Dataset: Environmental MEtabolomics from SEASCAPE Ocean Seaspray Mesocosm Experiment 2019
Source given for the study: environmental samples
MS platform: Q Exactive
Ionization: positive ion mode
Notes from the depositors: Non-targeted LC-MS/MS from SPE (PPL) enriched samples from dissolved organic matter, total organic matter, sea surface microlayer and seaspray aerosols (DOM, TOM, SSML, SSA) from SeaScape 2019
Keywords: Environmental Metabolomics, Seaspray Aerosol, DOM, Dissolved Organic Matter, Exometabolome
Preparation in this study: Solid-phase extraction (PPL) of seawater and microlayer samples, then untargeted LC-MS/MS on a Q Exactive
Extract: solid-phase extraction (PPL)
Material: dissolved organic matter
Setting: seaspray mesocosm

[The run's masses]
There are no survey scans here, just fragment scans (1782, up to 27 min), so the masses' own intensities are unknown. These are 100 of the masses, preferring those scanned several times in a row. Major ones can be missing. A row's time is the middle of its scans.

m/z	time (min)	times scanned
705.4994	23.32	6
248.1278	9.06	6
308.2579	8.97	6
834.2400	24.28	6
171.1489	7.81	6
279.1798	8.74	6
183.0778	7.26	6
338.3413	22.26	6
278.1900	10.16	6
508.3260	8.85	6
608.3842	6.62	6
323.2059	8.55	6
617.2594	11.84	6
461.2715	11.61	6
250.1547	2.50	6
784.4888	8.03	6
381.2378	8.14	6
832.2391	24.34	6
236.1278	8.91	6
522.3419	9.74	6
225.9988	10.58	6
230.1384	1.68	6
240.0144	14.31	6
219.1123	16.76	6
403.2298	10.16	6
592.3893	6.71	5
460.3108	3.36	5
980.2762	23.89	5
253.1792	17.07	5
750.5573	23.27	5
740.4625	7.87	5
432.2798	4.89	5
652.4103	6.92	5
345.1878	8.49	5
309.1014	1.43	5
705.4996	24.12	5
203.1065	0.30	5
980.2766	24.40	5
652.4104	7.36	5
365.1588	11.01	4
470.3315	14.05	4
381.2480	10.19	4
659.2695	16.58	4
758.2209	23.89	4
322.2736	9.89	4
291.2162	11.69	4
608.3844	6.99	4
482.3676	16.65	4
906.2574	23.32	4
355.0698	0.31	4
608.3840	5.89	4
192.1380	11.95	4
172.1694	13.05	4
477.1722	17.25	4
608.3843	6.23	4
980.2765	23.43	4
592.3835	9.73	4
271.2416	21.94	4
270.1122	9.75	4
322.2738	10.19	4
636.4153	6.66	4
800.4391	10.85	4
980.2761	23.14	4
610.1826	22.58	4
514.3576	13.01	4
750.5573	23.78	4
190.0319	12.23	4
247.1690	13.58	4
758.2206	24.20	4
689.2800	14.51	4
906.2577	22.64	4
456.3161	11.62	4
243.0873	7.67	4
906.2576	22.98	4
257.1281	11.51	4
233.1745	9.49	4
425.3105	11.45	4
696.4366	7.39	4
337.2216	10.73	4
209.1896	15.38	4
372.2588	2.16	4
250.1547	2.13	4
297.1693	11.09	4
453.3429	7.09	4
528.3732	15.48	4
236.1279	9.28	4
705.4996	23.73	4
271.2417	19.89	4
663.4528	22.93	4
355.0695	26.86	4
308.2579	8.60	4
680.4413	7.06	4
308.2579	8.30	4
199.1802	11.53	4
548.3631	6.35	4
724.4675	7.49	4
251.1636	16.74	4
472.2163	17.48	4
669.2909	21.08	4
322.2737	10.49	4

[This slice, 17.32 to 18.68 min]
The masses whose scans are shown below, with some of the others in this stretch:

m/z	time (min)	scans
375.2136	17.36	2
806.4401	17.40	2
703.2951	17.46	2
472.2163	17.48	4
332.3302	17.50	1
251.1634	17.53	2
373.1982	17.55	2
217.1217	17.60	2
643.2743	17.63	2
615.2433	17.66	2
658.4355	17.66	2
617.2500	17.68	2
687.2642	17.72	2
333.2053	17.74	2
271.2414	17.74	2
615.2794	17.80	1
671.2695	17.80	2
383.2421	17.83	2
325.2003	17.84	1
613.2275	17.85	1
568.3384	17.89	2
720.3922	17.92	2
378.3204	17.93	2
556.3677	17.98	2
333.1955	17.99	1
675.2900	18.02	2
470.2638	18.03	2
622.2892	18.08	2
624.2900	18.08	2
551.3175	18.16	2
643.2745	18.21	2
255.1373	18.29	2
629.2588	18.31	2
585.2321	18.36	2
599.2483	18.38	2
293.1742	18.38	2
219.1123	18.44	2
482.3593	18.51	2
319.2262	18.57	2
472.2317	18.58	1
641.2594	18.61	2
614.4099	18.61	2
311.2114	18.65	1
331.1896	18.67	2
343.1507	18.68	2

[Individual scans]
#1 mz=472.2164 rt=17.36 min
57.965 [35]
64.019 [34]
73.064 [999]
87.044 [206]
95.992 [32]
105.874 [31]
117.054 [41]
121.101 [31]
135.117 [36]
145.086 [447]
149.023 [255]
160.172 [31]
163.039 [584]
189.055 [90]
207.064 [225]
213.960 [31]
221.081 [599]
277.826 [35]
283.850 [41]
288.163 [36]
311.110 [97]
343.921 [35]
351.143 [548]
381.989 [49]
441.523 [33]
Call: C22H34NO10+; most likely C22H30O10 as [M+NH4]+. No structure assigned.
Peaks:
- 73.064 C4H9O+
- 87.044 C4H7O2+
- 117.054 C5H9O3+
- 145.086 C7H13O3+
- 149.023 C8H5O3+
- 163.039 C9H7O3+
- 189.055 C11H9O3+
- 207.064 C11H11O4+
- 221.081 C12H13O4+
- 351.143 C18H23O7+

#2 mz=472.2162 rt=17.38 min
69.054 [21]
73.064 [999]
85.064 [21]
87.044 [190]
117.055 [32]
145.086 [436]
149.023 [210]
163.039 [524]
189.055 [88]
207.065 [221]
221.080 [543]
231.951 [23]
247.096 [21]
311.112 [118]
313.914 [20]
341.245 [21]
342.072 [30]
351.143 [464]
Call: C22H34NO10+; most likely C22H30O10 as [M+NH4]+. No structure assigned.
Peaks:
- 73.064 C4H9O+
- 87.044 C4H7O2+
- 145.086 C7H13O3+
- 149.023 C8H5O3+
- 163.039 C9H7O3+
- 189.055 C11H9O3+
- 207.065 C11H11O4+
- 221.080 C12H13O4+
- 311.112 C15H19O7+
- 351.143 C18H23O7+

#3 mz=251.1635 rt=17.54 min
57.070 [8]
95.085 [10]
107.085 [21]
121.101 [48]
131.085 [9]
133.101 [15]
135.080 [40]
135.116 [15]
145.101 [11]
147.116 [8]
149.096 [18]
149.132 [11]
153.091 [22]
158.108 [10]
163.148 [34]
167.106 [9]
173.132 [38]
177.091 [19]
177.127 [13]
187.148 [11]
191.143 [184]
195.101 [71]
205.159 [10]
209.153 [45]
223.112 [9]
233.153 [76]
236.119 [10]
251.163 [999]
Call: C15H23O3+; most likely C15H22O3 as [M+H]+. No structure assigned.
Peaks:
- 57.070 C4H9+
- 95.085 C7H11+
- 107.085 C8H11+
- 121.101 C9H13+
- 131.085 C10H11+
- 133.101 C10H13+
- 135.080 C9H11O+
- 135.116 C10H15+
- 145.101 C11H13+
- 147.116 C11H15+
- 149.096 C10H13O+
- 149.132 C11H17+
- 153.091 C9H13O2+ (C6H10O lost)
- 163.148 C12H19+ (C3H4O3 lost)
- 167.106 C10H15O2+ (C5H8O lost)
- 173.132 C13H17+ (C2H6O3 lost)
- 177.091 C11H13O2+ (C4H10O lost)
- 177.127 C12H17O+ (C3H6O2 lost)
- 187.148 C14H19+ (CH2O2 + H2O lost)
- 191.143 C13H19O+ (C2H4O2 lost)
- 195.101 C11H15O3+ (C4H8 lost)
- 205.159 C14H21O+ (CH2O2 lost)
- 209.153 C13H21O2+ (C2H2O lost)
- 233.153 C15H21O2+ (H2O lost)
- 251.163 C15H23O3+ (precursor)

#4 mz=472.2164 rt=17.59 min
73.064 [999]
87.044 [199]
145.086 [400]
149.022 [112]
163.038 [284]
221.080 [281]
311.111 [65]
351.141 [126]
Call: C22H34NO10+; most likely C22H30O10 as [M+NH4]+. No structure assigned.
Peaks:
- 73.064 C4H9O+
- 87.044 C4H7O2+
- 145.086 C7H13O3+
- 163.038 C9H7O3+
- 221.080 C12H13O4+

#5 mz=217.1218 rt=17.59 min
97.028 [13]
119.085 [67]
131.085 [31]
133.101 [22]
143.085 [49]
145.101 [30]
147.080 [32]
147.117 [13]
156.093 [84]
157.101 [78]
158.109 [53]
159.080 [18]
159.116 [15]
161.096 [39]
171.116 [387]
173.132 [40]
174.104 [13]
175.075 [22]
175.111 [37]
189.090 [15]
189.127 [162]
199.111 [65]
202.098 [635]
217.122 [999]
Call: Composition C14H17O2+; not identified further.
Peaks:
- 119.085 C9H11+ (C5H6O2 lost)
- 131.085 C10H11+ (C4H6O2 lost)
- 143.085 C11H11+ (C3H6O2 lost)
- 145.101 C11H13+ (C3H4O2 lost)
- 147.080 C10H11O+ (C4H6O lost)
- 156.093 C12H12+•
- 157.101 C12H13+ (C2H4O2 lost)
- 161.096 C11H13O+ (C3H4O lost)
- 171.116 C13H15+ (CH2O2 lost)
- 173.132 C13H17+ (CO2 lost)
- 175.111 C12H15O+ (C2H2O lost)
- 189.127 C13H17O+ (CO lost)
- 199.111 C14H15O+ (H2O lost)
- 202.098 C13H14O2+•
- 217.122 C14H17O2+ (precursor)

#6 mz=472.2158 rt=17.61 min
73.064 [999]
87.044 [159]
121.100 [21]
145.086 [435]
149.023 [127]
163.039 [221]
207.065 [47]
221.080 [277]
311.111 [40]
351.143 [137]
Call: C22H34NO10+; most likely C22H30O10 as [M+NH4]+. No structure assigned.
Peaks:
- 73.064 C4H9O+
- 87.044 C4H7O2+
- 145.086 C7H13O3+
- 149.023 C8H5O3+
- 163.039 C9H7O3+
- 207.065 C11H11O4+
- 221.080 C12H13O4+
- 351.143 C18H23O7+

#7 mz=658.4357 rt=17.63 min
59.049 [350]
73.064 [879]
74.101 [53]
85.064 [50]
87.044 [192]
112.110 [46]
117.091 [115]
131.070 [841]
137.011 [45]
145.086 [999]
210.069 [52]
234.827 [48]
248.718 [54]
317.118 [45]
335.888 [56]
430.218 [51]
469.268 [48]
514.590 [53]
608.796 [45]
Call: C31H64NO13+; most likely C31H60O13 as [M+NH4]+. No structure assigned.
Peaks:
- 59.049 C3H7O+
- 73.064 C4H9O+
- 85.064 C5H9O+
- 87.044 C4H7O2+
- 117.091 C6H13O2+
- 131.070 C6H11O3+
- 145.086 C7H13O3+

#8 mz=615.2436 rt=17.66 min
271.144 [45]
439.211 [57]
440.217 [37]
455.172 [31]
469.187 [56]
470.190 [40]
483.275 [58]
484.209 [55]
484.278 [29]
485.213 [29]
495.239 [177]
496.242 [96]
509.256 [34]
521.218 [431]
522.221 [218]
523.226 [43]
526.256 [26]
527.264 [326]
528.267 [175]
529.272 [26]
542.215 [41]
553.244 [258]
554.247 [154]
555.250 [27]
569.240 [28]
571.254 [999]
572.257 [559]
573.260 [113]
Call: C33H35N4O8+; most likely C33H34N4O8 as [M+H]+. No structure assigned. Class: Tetrapyrroles and derivatives.
Peaks:
- 271.144 C16H19N2O2+
- 469.187 C27H25N4O4+
- 483.275 C30H35N4O2+
- 495.239 C30H31N4O3+
- 522.221 C28H32N3O7+ (C5H3NO lost)
- 527.264 C31H35N4O4+ (C2O4 lost)
- 542.215 C32H32NO7+ (CH3N3O lost)
- 553.244 C32H33N4O5+ (CH2O3 lost)
- 571.254 C32H35N4O6+ (CO2 lost)

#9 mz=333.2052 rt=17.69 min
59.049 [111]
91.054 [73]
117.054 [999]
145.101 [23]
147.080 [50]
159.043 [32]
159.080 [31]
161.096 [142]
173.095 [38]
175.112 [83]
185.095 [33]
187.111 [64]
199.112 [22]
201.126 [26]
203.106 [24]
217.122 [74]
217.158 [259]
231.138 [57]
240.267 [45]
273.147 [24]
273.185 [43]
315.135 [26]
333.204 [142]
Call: Composition C20H29O4+; not identified further.
Peaks:
- 59.049 C3H7O+
- 91.054 C7H7+
- 117.054 C5H9O3+
- 147.080 C10H11O+
- 161.096 C11H13O+
- 175.112 C12H15O+
- 187.111 C13H15O+
- 217.122 C14H17O2+
- 217.158 C15H21O+
- 231.138 C15H19O2+
- 273.185 C18H25O2+ (C2H4O2 lost)
- 333.204 C20H29O4+ (precursor)

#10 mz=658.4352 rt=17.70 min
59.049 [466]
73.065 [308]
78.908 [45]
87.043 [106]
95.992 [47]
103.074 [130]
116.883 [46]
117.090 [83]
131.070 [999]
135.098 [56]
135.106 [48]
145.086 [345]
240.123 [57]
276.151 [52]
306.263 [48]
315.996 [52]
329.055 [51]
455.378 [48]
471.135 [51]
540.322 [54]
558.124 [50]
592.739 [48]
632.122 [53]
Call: C31H64NO13+; most likely C31H60O13 as [M+NH4]+. No structure assigned.
Peaks:
- 59.049 C3H7O+
- 73.065 C4H9O+
- 87.043 C4H7O2+
- 131.070 C6H11O3+
- 145.086 C7H13O3+
- 240.123 C12H18NO4+
- 306.263 C16H36NO4+

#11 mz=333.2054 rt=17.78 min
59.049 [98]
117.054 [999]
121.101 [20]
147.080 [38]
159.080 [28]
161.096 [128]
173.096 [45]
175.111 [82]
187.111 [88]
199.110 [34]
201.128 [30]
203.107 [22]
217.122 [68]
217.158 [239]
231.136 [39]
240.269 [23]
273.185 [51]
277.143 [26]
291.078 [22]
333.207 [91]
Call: Composition C20H29O4+; not identified further.
Peaks:
- 59.049 C3H7O+
- 117.054 C5H9O3+
- 161.096 C11H13O+
- 173.096 C12H13O+
- 175.111 C12H15O+
- 187.111 C13H15O+
- 217.122 C14H17O2+
- 217.158 C15H21O+
- 273.185 C18H25O2+ (C2H4O2 lost)
- 333.207 C20H29O4+ (precursor)

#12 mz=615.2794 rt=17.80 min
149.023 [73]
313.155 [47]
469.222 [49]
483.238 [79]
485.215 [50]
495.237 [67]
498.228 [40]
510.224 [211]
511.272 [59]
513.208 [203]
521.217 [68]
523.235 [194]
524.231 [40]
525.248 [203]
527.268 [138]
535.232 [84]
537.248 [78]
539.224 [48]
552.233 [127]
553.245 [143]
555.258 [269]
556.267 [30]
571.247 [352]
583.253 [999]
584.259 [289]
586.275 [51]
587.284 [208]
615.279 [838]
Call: C34H39N4O7+; most likely C34H38N4O7 as [M+H]+. No structure assigned. Class: Tetrapyrroles and derivatives.
Peaks:
- 149.023 C8H5O3+
- 313.155 C18H21N2O3+
- 469.222 C28H29N4O3+
- 510.224 C30H30N4O4+•
- 521.217 C31H29N4O4+
- 523.235 C33H33NO5+•
- 525.248 C31H33N4O4+ (C3H6O3 lost)
- 535.232 C32H31N4O4+
- 537.248 C32H33N4O4+ (C2H6O3 lost)
- 555.258 C32H35N4O5+ (C2H4O2 lost)
- 583.253 C33H35N4O6+ (CH4O lost)
- 587.284 C33H39N4O6+ (CO lost)
- 615.279 C34H39N4O7+ (precursor)

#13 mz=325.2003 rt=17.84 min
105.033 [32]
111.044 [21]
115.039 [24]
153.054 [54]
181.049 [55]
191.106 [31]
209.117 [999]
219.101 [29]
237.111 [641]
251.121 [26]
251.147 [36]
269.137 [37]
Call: C18H29O5+; most likely C18H28O5 as [M+H]+. No structure assigned.
Peaks:
- 153.054 C8H9O3+
- 181.049 C9H9O4+
- 209.117 C12H17O3+
- 237.111 C13H17O4+ (C5H12O lost)

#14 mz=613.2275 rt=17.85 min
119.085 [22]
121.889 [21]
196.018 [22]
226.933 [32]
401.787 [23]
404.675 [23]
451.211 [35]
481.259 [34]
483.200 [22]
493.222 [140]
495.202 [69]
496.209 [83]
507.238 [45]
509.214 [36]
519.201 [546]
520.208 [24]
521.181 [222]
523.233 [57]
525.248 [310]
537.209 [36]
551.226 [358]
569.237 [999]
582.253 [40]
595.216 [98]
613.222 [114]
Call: Precursor loses CO2 to 569.237. Formula candidates: C30H39ClN2NaO8+, score 0.11.

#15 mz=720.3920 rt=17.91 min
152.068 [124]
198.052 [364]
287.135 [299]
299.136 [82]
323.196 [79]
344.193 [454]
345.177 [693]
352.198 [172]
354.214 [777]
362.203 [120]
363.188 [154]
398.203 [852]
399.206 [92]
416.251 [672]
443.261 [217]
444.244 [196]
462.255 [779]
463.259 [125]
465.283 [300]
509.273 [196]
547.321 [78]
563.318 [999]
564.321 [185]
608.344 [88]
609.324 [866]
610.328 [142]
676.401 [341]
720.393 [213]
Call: C37H55N5NaO8+; most likely C37H55N5O8 as [M+Na]+. No structure assigned.
Peaks:
- 152.068 C6H11NNaO2+
- 198.052 C10H9NNaO2+
- 287.135 C11H19N4O5+
- 299.136 C15H20N2NaO3+
- 323.196 C17H27N2O4+
- 344.193 C14H26N5O5+
- 345.177 C17H26N2NaO4+
- 352.198 C16H26N5O4+
- 362.203 C14H28N5O6+
- 443.261 C21H40NaO8+
- 444.244 C19H34N5O7+
- 509.273 C26H38N4NaO5+
- 563.318 C30H44N4NaO5+
- 609.324 C31H46N4NaO7+
- 720.393 C37H55N5NaO8+ (precursor)

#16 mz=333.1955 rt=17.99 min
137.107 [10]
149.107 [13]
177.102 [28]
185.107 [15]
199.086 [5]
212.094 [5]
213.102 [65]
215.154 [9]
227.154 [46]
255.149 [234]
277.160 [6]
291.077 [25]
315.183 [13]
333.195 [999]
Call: C22H25N2O+; most likely C22H24N2O as [M+H]+. No structure assigned.
Structure candidates for C22H24N2O [M+H]+, most likely first:
- 11% CCCCc1nc(Cc2ccccc2)c(=O)[nH]c1Cc1ccccc1 (in silico)
- 89% other
Peaks:
- 137.107 C8H13N2+
- 149.107 C9H13N2+
- 177.102 C10H13N2O+
- 185.107 C12H13N2+
- 213.102 C13H13N2O+
- 227.154 C15H19N2+
- 255.149 C16H19N2O+ (C6H6 lost)
- 333.195 C22H25N2O+ (precursor)

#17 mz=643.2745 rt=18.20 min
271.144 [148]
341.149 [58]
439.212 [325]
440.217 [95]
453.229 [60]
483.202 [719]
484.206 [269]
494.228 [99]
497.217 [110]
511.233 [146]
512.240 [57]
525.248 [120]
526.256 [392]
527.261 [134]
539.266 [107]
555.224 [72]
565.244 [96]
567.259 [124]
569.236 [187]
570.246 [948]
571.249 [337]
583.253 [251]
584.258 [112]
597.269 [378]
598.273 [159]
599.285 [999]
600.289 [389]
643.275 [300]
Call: C35H39N4O8+; most likely C35H38N4O8 as [M+H]+. No structure assigned. Class: Tetrapyrroles and derivatives.
Peaks:
- 271.144 C16H19N2O2+
- 341.149 C19H21N2O4+
- 439.212 C27H27N4O2+
- 483.202 C28H27N4O4+
- 494.228 C27H32N3O6+
- 555.224 C31H31N4O6+ (C4H8O2 lost)
- 565.244 C33H33N4O5+ (C2H6O3 lost)
- 567.259 C33H35N4O5+ (C2H4O3 lost)
- 583.253 C33H35N4O6+ (C2H4O2 lost)
- 597.269 C34H37N4O6+ (CH2O2 lost)
- 599.285 C34H39N4O6+ (CO2 lost)
- 643.275 C35H39N4O8+ (precursor)

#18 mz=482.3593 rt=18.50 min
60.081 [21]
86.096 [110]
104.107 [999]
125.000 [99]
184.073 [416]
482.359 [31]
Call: Probably LPC O-16:0, C24H52NO6P, as [M+H]+.
Peaks:
- 86.096 C5H12N+
- 104.107 C5H14NO+
- 125.000 C2H6O4P+
- 184.073 C5H15NO4P+
- 482.359 C24H53NO6P+ (precursor)

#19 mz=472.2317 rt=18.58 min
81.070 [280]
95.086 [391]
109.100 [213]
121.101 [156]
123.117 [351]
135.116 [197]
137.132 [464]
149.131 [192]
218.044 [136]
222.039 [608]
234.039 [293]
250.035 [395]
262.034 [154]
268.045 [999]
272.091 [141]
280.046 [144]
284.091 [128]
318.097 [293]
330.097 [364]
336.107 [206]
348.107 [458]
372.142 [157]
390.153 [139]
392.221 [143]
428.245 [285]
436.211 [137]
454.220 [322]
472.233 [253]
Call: C26H34NO7+; most likely C26H33NO7 as [M+H]+. No structure assigned.
Peaks:
- 81.070 C6H9+
- 95.086 C7H11+
- 109.100 C8H13+
- 121.101 C9H13+
- 123.117 C9H15+
- 135.116 C10H15+
- 137.132 C10H17+
- 149.131 C11H17+
- 218.044 C11H8NO4+
- 222.039 C10H8NO5+
- 234.039 C11H8NO5+
- 250.035 C11H8NO6+
- 262.034 C12H8NO6+
- 268.045 C11H10NO7+
- 272.091 C15H14NO4+
- 280.046 C12H10NO7+
- 284.091 C16H14NO4+
- 318.097 C16H16NO6+
- 330.097 C17H16NO6+
- 336.107 C16H18NO7+
- 348.107 C17H18NO7+
- 390.153 C20H24NO7+ (C6H10 lost)
- 392.221 C25H30NO3+ (CH4O4 lost)
- 436.211 C26H30NO5+ (2 H2O lost)
- 472.233 C26H34NO7+ (precursor)

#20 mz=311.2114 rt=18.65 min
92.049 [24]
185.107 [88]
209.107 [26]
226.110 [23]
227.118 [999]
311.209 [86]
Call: Composition C20H27N2O+; not identified further. Class: Organonitrogen compounds.
Peaks:
- 185.107 C12H13N2+
- 227.118 C14H15N2O+ (C6H12 lost)
- 311.209 C20H27N2O+ (precursor)

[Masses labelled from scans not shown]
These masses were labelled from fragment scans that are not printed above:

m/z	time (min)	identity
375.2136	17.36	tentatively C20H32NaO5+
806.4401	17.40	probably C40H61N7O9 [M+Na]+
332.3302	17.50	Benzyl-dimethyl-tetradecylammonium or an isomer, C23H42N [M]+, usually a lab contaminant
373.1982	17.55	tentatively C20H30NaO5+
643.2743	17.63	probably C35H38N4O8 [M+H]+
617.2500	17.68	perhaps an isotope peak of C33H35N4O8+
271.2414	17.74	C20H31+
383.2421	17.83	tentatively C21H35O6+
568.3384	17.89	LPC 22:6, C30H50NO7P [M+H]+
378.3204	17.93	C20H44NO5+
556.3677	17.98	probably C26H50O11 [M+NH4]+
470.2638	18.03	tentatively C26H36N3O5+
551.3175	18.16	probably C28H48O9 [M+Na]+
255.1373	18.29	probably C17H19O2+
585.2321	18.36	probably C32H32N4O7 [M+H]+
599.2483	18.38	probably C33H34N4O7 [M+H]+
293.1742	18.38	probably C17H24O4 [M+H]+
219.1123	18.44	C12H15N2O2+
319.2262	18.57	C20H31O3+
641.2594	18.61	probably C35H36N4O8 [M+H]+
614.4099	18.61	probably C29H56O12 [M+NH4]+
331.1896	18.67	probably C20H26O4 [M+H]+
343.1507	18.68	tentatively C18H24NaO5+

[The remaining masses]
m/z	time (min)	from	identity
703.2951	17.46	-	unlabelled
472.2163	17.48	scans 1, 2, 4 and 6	probably C22H30O10 [M+NH4]+
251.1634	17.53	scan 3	probably C15H22O3 [M+H]+
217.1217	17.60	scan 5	C14H17O2+
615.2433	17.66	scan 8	probably C33H34N4O8 [M+H]+
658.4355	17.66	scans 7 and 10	probably C31H60O13 [M+NH4]+
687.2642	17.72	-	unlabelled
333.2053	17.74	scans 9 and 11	C20H29O4+
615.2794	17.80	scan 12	probably C34H38N4O7 [M+H]+
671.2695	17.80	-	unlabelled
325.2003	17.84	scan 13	probably C18H28O5 [M+H]+
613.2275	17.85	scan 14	unlabelled
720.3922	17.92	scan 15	probably C37H55N5O8 [M+Na]+
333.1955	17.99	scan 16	probably C22H24N2O [M+H]+
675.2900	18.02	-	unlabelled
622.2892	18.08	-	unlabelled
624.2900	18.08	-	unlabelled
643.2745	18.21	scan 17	probably C35H38N4O8 [M+H]+
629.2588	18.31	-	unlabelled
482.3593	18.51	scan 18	likely LPC O-16:0, C24H52NO6P [M+H]+
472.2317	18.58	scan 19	probably C26H33NO7 [M+H]+
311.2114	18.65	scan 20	C20H27N2O+